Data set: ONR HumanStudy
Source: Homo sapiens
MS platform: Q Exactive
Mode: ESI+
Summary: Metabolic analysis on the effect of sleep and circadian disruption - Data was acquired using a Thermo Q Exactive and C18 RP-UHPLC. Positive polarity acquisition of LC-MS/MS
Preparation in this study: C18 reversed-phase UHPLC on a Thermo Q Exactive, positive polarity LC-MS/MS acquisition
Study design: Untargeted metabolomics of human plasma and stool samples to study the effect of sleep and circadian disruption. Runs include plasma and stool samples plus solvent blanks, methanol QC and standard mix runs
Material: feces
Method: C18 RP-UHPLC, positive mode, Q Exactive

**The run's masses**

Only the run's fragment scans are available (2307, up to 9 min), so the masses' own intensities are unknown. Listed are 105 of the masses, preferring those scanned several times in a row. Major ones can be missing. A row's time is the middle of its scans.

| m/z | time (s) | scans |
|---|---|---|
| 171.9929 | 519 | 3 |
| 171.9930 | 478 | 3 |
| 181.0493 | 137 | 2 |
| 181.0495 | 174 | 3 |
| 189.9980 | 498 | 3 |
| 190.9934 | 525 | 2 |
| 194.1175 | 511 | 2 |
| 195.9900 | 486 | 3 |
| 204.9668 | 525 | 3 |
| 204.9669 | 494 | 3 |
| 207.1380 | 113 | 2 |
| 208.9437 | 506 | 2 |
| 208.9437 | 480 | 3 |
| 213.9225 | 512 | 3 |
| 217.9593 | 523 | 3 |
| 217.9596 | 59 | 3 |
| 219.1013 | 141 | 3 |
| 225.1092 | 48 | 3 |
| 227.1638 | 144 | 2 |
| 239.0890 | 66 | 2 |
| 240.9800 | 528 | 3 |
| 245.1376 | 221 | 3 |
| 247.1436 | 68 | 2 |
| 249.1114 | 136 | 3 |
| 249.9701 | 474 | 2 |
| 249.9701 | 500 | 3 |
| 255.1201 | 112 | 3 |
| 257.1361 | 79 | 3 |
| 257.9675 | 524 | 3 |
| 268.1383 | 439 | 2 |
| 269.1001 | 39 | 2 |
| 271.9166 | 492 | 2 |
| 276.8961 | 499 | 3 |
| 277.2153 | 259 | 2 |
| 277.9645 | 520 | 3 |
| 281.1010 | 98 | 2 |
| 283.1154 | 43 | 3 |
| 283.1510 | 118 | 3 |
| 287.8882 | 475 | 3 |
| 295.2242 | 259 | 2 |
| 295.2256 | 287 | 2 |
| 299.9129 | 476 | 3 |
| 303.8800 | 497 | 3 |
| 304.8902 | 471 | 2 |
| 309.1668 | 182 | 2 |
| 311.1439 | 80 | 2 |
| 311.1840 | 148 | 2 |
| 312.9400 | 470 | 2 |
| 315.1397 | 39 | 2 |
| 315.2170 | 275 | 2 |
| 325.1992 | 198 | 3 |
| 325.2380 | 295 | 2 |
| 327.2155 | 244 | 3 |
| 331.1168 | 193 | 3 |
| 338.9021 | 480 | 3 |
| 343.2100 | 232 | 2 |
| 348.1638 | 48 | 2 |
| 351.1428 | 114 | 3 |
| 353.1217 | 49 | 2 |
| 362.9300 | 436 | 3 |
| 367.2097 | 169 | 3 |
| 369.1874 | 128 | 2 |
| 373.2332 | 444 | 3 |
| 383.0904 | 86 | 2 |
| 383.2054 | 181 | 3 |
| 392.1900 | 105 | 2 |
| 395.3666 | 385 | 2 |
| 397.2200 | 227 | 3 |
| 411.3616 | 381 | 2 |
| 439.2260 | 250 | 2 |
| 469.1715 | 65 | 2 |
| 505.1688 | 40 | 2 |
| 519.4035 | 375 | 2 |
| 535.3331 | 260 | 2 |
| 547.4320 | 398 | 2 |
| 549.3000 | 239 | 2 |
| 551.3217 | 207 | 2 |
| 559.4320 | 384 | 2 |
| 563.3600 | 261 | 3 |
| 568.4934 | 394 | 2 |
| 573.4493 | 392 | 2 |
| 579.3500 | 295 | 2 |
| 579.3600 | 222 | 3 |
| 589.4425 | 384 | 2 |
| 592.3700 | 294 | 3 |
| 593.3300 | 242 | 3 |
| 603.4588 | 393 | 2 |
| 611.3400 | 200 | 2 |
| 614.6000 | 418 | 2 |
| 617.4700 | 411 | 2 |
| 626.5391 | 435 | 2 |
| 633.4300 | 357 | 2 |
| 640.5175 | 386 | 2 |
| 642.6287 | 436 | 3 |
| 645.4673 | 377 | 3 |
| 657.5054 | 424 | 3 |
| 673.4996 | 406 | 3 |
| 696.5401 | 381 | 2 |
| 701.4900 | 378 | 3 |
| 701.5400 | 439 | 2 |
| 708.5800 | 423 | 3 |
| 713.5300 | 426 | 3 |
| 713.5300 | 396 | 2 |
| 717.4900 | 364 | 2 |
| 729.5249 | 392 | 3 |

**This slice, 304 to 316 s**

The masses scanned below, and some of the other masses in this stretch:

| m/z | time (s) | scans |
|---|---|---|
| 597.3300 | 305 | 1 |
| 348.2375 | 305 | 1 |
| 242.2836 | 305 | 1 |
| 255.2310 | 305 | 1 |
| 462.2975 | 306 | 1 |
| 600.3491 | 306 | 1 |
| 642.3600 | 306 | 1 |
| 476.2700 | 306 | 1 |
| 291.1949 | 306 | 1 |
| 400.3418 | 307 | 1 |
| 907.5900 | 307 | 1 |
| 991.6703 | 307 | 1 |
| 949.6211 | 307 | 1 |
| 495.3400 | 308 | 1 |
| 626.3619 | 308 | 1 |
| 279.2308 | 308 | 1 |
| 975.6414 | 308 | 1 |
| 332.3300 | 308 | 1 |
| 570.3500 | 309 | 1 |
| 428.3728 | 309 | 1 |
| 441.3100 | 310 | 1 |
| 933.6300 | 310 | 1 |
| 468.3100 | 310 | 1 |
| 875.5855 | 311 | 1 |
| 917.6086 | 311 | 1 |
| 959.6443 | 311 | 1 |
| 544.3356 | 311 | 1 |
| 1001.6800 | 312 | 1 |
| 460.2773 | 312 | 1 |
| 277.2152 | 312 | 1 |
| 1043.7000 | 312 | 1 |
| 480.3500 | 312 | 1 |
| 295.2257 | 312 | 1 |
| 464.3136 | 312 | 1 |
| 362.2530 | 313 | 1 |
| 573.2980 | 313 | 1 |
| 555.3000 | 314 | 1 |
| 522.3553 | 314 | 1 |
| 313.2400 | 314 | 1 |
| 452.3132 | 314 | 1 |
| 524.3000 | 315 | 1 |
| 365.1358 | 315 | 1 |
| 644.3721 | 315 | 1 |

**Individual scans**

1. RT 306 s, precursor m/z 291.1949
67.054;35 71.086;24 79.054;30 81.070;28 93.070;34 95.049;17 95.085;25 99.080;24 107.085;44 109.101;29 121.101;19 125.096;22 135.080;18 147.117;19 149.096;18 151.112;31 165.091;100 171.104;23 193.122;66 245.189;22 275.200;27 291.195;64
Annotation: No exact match. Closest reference: FA 18:3;O ([M+H-H2O]+ 277.2162), shifted by +13.9793 (+O -H2). That gives C18H27O3+. The link is tentative.
Peak formulas, by exact mass:
291.195 = C18H27O3+ (precursor)
193.122 = C12H17O2+
165.091 = C10H13O2+
151.112 = C10H15O+
147.117 = C11H15+
135.080 = C9H11O+
109.101 = C8H13+
107.085 = C8H11+
99.080 = C6H11O+
95.085 = C7H11+
95.049 = C6H7O+
93.070 = C7H9+
81.070 = C6H9+
79.054 = C6H7+
71.086 = C5H11+
67.054 = C5H7+

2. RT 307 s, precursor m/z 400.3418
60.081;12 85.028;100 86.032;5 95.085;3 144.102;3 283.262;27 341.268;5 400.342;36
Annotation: Ion formula C23H46NO4+; adduct and structure open. Estimated probability 1.00.
Peak formulas, by exact mass:
400.342 = C23H46NO4+ (precursor)
341.268 = C20H37O4+
283.262 = C18H35O2+
85.028 = C4H5O2+
60.081 = C3H10N+

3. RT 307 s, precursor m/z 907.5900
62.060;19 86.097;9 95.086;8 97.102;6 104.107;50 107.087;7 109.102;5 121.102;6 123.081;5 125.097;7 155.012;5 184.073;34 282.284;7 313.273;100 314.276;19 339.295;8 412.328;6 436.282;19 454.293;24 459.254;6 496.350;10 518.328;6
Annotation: Small ions: 109.102 C8H13+, 107.087 C8H11+, 104.107 C5H14NO+, 97.102 C7H13+, 95.086 C7H11+, 86.097 C5H12N+, 62.060 C2H8NO+.

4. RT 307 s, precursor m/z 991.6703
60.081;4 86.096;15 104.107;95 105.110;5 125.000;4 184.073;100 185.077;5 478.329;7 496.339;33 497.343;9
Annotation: Ion formula C48H101N2O14P2+; adduct and structure open. Estimated probability 0.98. Likely class: Glycerophospholipids.
Peak formulas, by exact mass:
184.073 = C5H15NO4P+
125.000 = C2H6O4P+
104.107 = C5H14NO+
86.096 = C5H12N+
60.081 = C3H10N+

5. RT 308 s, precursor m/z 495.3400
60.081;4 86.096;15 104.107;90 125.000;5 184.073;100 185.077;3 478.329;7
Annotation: Small ions: 104.107 C5H14NO+, 86.096 C5H12N+.

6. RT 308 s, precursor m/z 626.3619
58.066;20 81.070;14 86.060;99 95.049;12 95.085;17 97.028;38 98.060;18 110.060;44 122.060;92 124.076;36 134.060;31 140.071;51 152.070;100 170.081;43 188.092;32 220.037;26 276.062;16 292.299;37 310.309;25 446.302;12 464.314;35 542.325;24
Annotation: Losses from the precursor: C6H10O5 to 464.314, C6H12O6 to 446.302. Small ions: 95.085 C7H11+, 86.060 C4H8NO+, 81.070 C6H9+, 58.066 C3H8N+.

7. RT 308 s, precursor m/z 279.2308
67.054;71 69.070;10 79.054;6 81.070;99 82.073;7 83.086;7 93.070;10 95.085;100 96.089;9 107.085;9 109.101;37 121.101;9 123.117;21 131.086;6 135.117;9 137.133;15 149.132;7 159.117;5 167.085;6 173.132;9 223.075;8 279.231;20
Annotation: Ion formula C18H31O2+; adduct and structure open. Estimated probability 1.00. Likely class: Fatty Acyls.
Peak formulas, by exact mass:
279.231 = C18H31O2+ (precursor)
149.132 = C11H17+
137.133 = C10H17+
135.117 = C10H15+
131.086 = C10H11+
123.117 = C9H15+
109.101 = C8H13+
107.085 = C8H11+
95.085 = C7H11+
93.070 = C7H9+
83.086 = C6H11+
81.070 = C6H9+
79.054 = C6H7+
69.070 = C5H9+
67.054 = C5H7+

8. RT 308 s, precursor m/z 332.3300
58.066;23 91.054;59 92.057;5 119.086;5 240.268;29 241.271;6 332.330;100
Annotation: Benzyl-dimethyl-tetradecylammonium, CCCCCCCCCCCCCC[N+](C)(C)Cc1ccccc1 or a close isomer (C23H42N, [M]+). Estimated probability 0.95. Likely class: Benzene and substituted derivatives.
Peak formulas, by exact mass:
332.330 = C23H42N+ (precursor)
240.268 = C16H34N+
119.086 = C9H11+
91.054 = C7H7+
58.066 = C3H8N+

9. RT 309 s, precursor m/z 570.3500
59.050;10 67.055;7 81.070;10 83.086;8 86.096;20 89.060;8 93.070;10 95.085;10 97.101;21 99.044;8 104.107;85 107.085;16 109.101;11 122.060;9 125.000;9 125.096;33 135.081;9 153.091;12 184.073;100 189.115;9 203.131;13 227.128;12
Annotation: C30H53NO7P+; most likely C30H52NO7P as [M+H]+. No structure assigned. A better scan would help confirm this. Estimated probability 0.84.
Peak formulas, by exact mass:
227.128 = C12H19O4+
184.073 = C5H15NO4P+
153.091 = C9H13O2+
135.081 = C9H11O+
125.000 = C2H6O4P+
122.060 = C7H8NO+
109.101 = C8H13+
107.085 = C8H11+
104.107 = C5H14NO+
99.044 = C5H7O2+
97.101 = C7H13+
95.085 = C7H11+
93.070 = C7H9+
86.096 = C5H12N+
83.086 = C6H11+
81.070 = C6H9+
67.055 = C5H7+
59.050 = C3H7O+

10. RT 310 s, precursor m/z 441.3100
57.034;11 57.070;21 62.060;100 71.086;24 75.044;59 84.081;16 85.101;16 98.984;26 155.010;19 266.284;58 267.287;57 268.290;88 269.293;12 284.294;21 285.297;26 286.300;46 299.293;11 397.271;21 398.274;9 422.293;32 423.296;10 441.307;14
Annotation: Small ions: 85.101 C6H13+, 84.081 C5H10N+, 75.044 C3H7O2+, 71.086 C5H11+, 62.060 C2H8NO+, 57.070 C4H9+, 57.034 C3H5O+.

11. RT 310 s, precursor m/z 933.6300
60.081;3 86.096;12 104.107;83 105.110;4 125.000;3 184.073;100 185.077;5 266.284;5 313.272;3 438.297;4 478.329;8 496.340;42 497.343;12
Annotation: Small ions: 104.107 C5H14NO+, 86.096 C5H12N+.

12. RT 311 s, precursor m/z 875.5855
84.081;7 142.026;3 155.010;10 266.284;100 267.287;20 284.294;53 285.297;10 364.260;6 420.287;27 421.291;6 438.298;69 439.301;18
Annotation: Tentative composition C42H89N2O12P2+. Estimated probability 0.58.
Peak formulas, by exact mass:
284.294 = C18H38NO+
266.284 = C18H36N+
155.010 = C3H8O5P+
84.081 = C5H10N+

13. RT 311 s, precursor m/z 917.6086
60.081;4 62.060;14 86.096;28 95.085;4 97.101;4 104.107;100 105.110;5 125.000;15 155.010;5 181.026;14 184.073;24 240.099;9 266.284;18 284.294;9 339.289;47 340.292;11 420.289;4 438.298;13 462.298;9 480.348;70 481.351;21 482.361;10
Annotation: Small ions: 104.107 C5H14NO+, 86.096 C5H12N+, 62.060 C2H8NO+.

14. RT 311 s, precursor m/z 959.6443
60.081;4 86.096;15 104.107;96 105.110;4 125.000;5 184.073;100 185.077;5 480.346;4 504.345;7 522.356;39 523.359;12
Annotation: Small ions: 104.107 C5H14NO+, 86.096 C5H12N+.

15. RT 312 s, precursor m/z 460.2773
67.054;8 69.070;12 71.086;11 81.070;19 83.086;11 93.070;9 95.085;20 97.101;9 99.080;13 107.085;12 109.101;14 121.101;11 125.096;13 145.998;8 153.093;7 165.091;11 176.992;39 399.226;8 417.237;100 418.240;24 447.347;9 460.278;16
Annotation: A weak lead: LPE O-16:1, C21H44NO6P, [M+Na]+. Estimated probability 0.58.
Peak formulas, by exact mass:
460.278 = C21H44NNaO6P+ (precursor)
417.237 = C19H39NaO6P+
399.226 = C19H37NaO5P+
176.992 = C3H7NaO5P+
165.091 = C10H13O2+
145.998 = C2H6NNaO3P+
109.101 = C8H13+
107.085 = C8H11+
99.080 = C6H11O+
97.101 = C7H13+
95.085 = C7H11+
93.070 = C7H9+
83.086 = C6H11+
81.070 = C6H9+
71.086 = C5H11+
69.070 = C5H9+
67.054 = C5H7+

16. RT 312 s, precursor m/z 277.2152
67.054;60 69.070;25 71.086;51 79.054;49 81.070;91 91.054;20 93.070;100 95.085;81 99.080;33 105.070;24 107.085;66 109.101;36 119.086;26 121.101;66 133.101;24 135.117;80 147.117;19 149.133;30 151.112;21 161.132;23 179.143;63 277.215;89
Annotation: Ion formula C18H29O2+; adduct and structure open. Estimated probability 1.00.
Peak formulas, by exact mass:
277.215 = C18H29O2+ (precursor)
179.143 = C12H19O+
161.132 = C12H17+
151.112 = C10H15O+
149.133 = C11H17+
147.117 = C11H15+
135.117 = C10H15+
133.101 = C10H13+
119.086 = C9H11+
109.101 = C8H13+
107.085 = C8H11+
105.070 = C8H9+
99.080 = C6H11O+
95.085 = C7H11+
93.070 = C7H9+
91.054 = C7H7+
81.070 = C6H9+
79.054 = C6H7+
71.086 = C5H11+
69.070 = C5H9+
67.054 = C5H7+

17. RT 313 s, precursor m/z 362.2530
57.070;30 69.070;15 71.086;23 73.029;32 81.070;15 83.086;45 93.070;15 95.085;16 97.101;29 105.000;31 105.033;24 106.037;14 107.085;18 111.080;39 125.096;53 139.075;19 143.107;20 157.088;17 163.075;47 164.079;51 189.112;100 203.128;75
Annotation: Ion formula C18H36NO6+; adduct and structure open. Estimated probability 0.99.
Peak formulas, by exact mass:
203.128 = C10H19O4+
189.112 = C9H17O4+
163.075 = C10H11O2+
143.107 = C8H15O2+
139.075 = C8H11O2+
111.080 = C7H11O+
107.085 = C8H11+
105.033 = C7H5O+
97.101 = C7H13+
95.085 = C7H11+
93.070 = C7H9+
83.086 = C6H11+
81.070 = C6H9+
73.029 = C3H5O2+
71.086 = C5H11+
69.070 = C5H9+
57.070 = C4H9+

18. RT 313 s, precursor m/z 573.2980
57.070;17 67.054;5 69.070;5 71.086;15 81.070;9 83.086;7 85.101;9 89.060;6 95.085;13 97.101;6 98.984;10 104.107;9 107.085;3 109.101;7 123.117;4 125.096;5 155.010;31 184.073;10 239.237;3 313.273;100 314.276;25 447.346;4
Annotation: Probably LPI 16:0, C25H49O12P, as [M+H]+. Estimated probability 0.76.
Peak formulas, by exact mass:
313.273 = C19H37O3+
155.010 = C3H8O5P+
109.101 = C8H13+
98.984 = H4O4P+
97.101 = C7H13+
95.085 = C7H11+
89.060 = C4H9O2+
85.101 = C6H13+
83.086 = C6H11+
81.070 = C6H9+
71.086 = C5H11+
69.070 = C5H9+
67.054 = C5H7+
57.070 = C4H9+

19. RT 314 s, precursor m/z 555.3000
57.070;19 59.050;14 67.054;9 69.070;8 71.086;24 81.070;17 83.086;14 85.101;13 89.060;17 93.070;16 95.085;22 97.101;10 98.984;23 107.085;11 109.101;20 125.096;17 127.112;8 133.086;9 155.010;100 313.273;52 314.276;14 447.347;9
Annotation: Small ions: 109.101 C8H13+, 107.085 C8H11+, 97.101 C7H13+, 95.085 C7H11+, 93.070 C7H9+, 89.060 C4H9O2+, 85.101 C6H13+, 83.086 C6H11+, 81.070 C6H9+, 71.086 C5H11+, 69.070 C5H9+, 67.054 C5H7+, 59.050 C3H7O+, 57.070 C4H9+. Ranked ion formulas (unconfirmed): C29H49O6P2+, score 0.11.

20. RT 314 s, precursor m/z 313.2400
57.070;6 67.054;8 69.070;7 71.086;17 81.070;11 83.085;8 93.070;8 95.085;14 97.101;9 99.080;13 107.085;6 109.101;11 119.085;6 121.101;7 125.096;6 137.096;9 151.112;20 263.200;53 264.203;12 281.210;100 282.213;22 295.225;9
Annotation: C18H33O4+; most likely C18H32O4 as [M+H]+. No structure assigned. Estimated probability 0.73.
Peak formulas, by exact mass:
295.225 = C18H31O3+
281.210 = C17H29O3+
263.200 = C17H27O2+
151.112 = C10H15O+
137.096 = C9H13O+
119.085 = C9H11+
109.101 = C8H13+
107.085 = C8H11+
99.080 = C6H11O+
97.101 = C7H13+
95.085 = C7H11+
93.070 = C7H9+
83.085 = C6H11+
81.070 = C6H9+
71.086 = C5H11+
69.070 = C5H9+
67.054 = C5H7+
57.070 = C4H9+

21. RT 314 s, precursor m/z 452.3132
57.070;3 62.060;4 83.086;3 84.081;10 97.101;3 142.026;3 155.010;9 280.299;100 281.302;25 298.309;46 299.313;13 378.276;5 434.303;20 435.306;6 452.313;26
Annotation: A weak lead: LPE O-17:1, C22H46NO6P, [M+H]+. Estimated probability 0.62.
Peak formulas, by exact mass:
452.313 = C22H47NO6P+ (precursor)
434.303 = C22H45NO5P+
378.276 = C19H41NO4P+
298.309 = C19H40NO+
280.299 = C19H38N+
155.010 = C3H8O5P+
84.081 = C5H10N+

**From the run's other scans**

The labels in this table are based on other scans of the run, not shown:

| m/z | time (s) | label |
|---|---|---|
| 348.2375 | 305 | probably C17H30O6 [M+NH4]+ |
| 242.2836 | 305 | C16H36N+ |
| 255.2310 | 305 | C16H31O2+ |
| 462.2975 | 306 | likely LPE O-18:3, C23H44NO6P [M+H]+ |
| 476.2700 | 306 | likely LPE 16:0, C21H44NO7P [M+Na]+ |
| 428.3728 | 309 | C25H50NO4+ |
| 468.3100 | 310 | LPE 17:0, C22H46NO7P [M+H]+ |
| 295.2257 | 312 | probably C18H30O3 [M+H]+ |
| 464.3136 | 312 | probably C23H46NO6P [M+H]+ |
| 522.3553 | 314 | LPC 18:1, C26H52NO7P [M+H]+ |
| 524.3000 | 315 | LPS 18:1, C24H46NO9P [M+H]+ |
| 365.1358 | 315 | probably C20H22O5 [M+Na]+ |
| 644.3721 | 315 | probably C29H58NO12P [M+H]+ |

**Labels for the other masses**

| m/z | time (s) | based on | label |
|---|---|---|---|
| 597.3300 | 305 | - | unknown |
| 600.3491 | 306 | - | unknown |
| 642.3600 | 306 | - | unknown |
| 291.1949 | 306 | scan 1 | C18H27O3+ |
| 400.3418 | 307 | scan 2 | C23H46NO4+ |
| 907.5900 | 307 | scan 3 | unknown |
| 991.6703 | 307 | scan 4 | C48H101N2O14P2+ |
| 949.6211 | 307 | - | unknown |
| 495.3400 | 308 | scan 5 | unknown |
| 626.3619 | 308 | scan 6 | unknown |
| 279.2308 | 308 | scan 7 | C18H31O2+ |
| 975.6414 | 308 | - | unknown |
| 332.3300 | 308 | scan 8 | Benzyl-dimethyl-tetradecylammonium or an isomer, C23H42N [M]+, usually a lab contaminant |
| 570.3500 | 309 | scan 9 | probably C30H52NO7P [M+H]+ |
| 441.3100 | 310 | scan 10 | unknown |
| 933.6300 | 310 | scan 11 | unknown |
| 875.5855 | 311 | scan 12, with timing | probably [2M+H]+ of the molecule that gives 460.2773 (tentatively LPE O-16:1) |
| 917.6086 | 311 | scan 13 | unknown |
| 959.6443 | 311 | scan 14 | unknown |
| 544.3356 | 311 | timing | probably [M+Na]+ of the molecule that gives 522.3553 (LPC 18:1) |
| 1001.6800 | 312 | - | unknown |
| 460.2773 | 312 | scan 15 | tentatively LPE O-16:1, C21H44NO6P [M+Na]+ |
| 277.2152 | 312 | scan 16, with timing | probably [M+H-H2O]+ of the molecule that gives 295.2257 (C18H30O3) |
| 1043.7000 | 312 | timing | probably [2M+H]+ of the molecule that gives 522.3553 (LPC 18:1) |
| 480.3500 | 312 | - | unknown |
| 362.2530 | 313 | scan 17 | C18H36NO6+ |
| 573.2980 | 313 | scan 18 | likely LPI 16:0, C25H49O12P [M+H]+ |
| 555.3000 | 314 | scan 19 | unknown |
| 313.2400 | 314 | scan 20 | probably C18H32O4 [M+H]+ |
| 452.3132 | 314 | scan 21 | tentatively LPE O-17:1, C22H46NO6P [M+H]+ |

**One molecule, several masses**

- At 312 s, 2 masses probably come from one molecule, tentatively LPE O-16:1 (C21H44NO6P): 460.2773 [M+Na]+ and 875.5855 [2M+H]+.
- At 312 s, 2 masses probably come from one molecule, C18H30O3: 295.2257 [M+H]+ and 277.2152 [M+H-H2O]+.
- At 314 s, 3 masses probably come from one molecule, LPC 18:1 (C26H52NO7P): 522.3553 [M+H]+, 544.3356 [M+Na]+ and 1043.7000 [2M+H]+.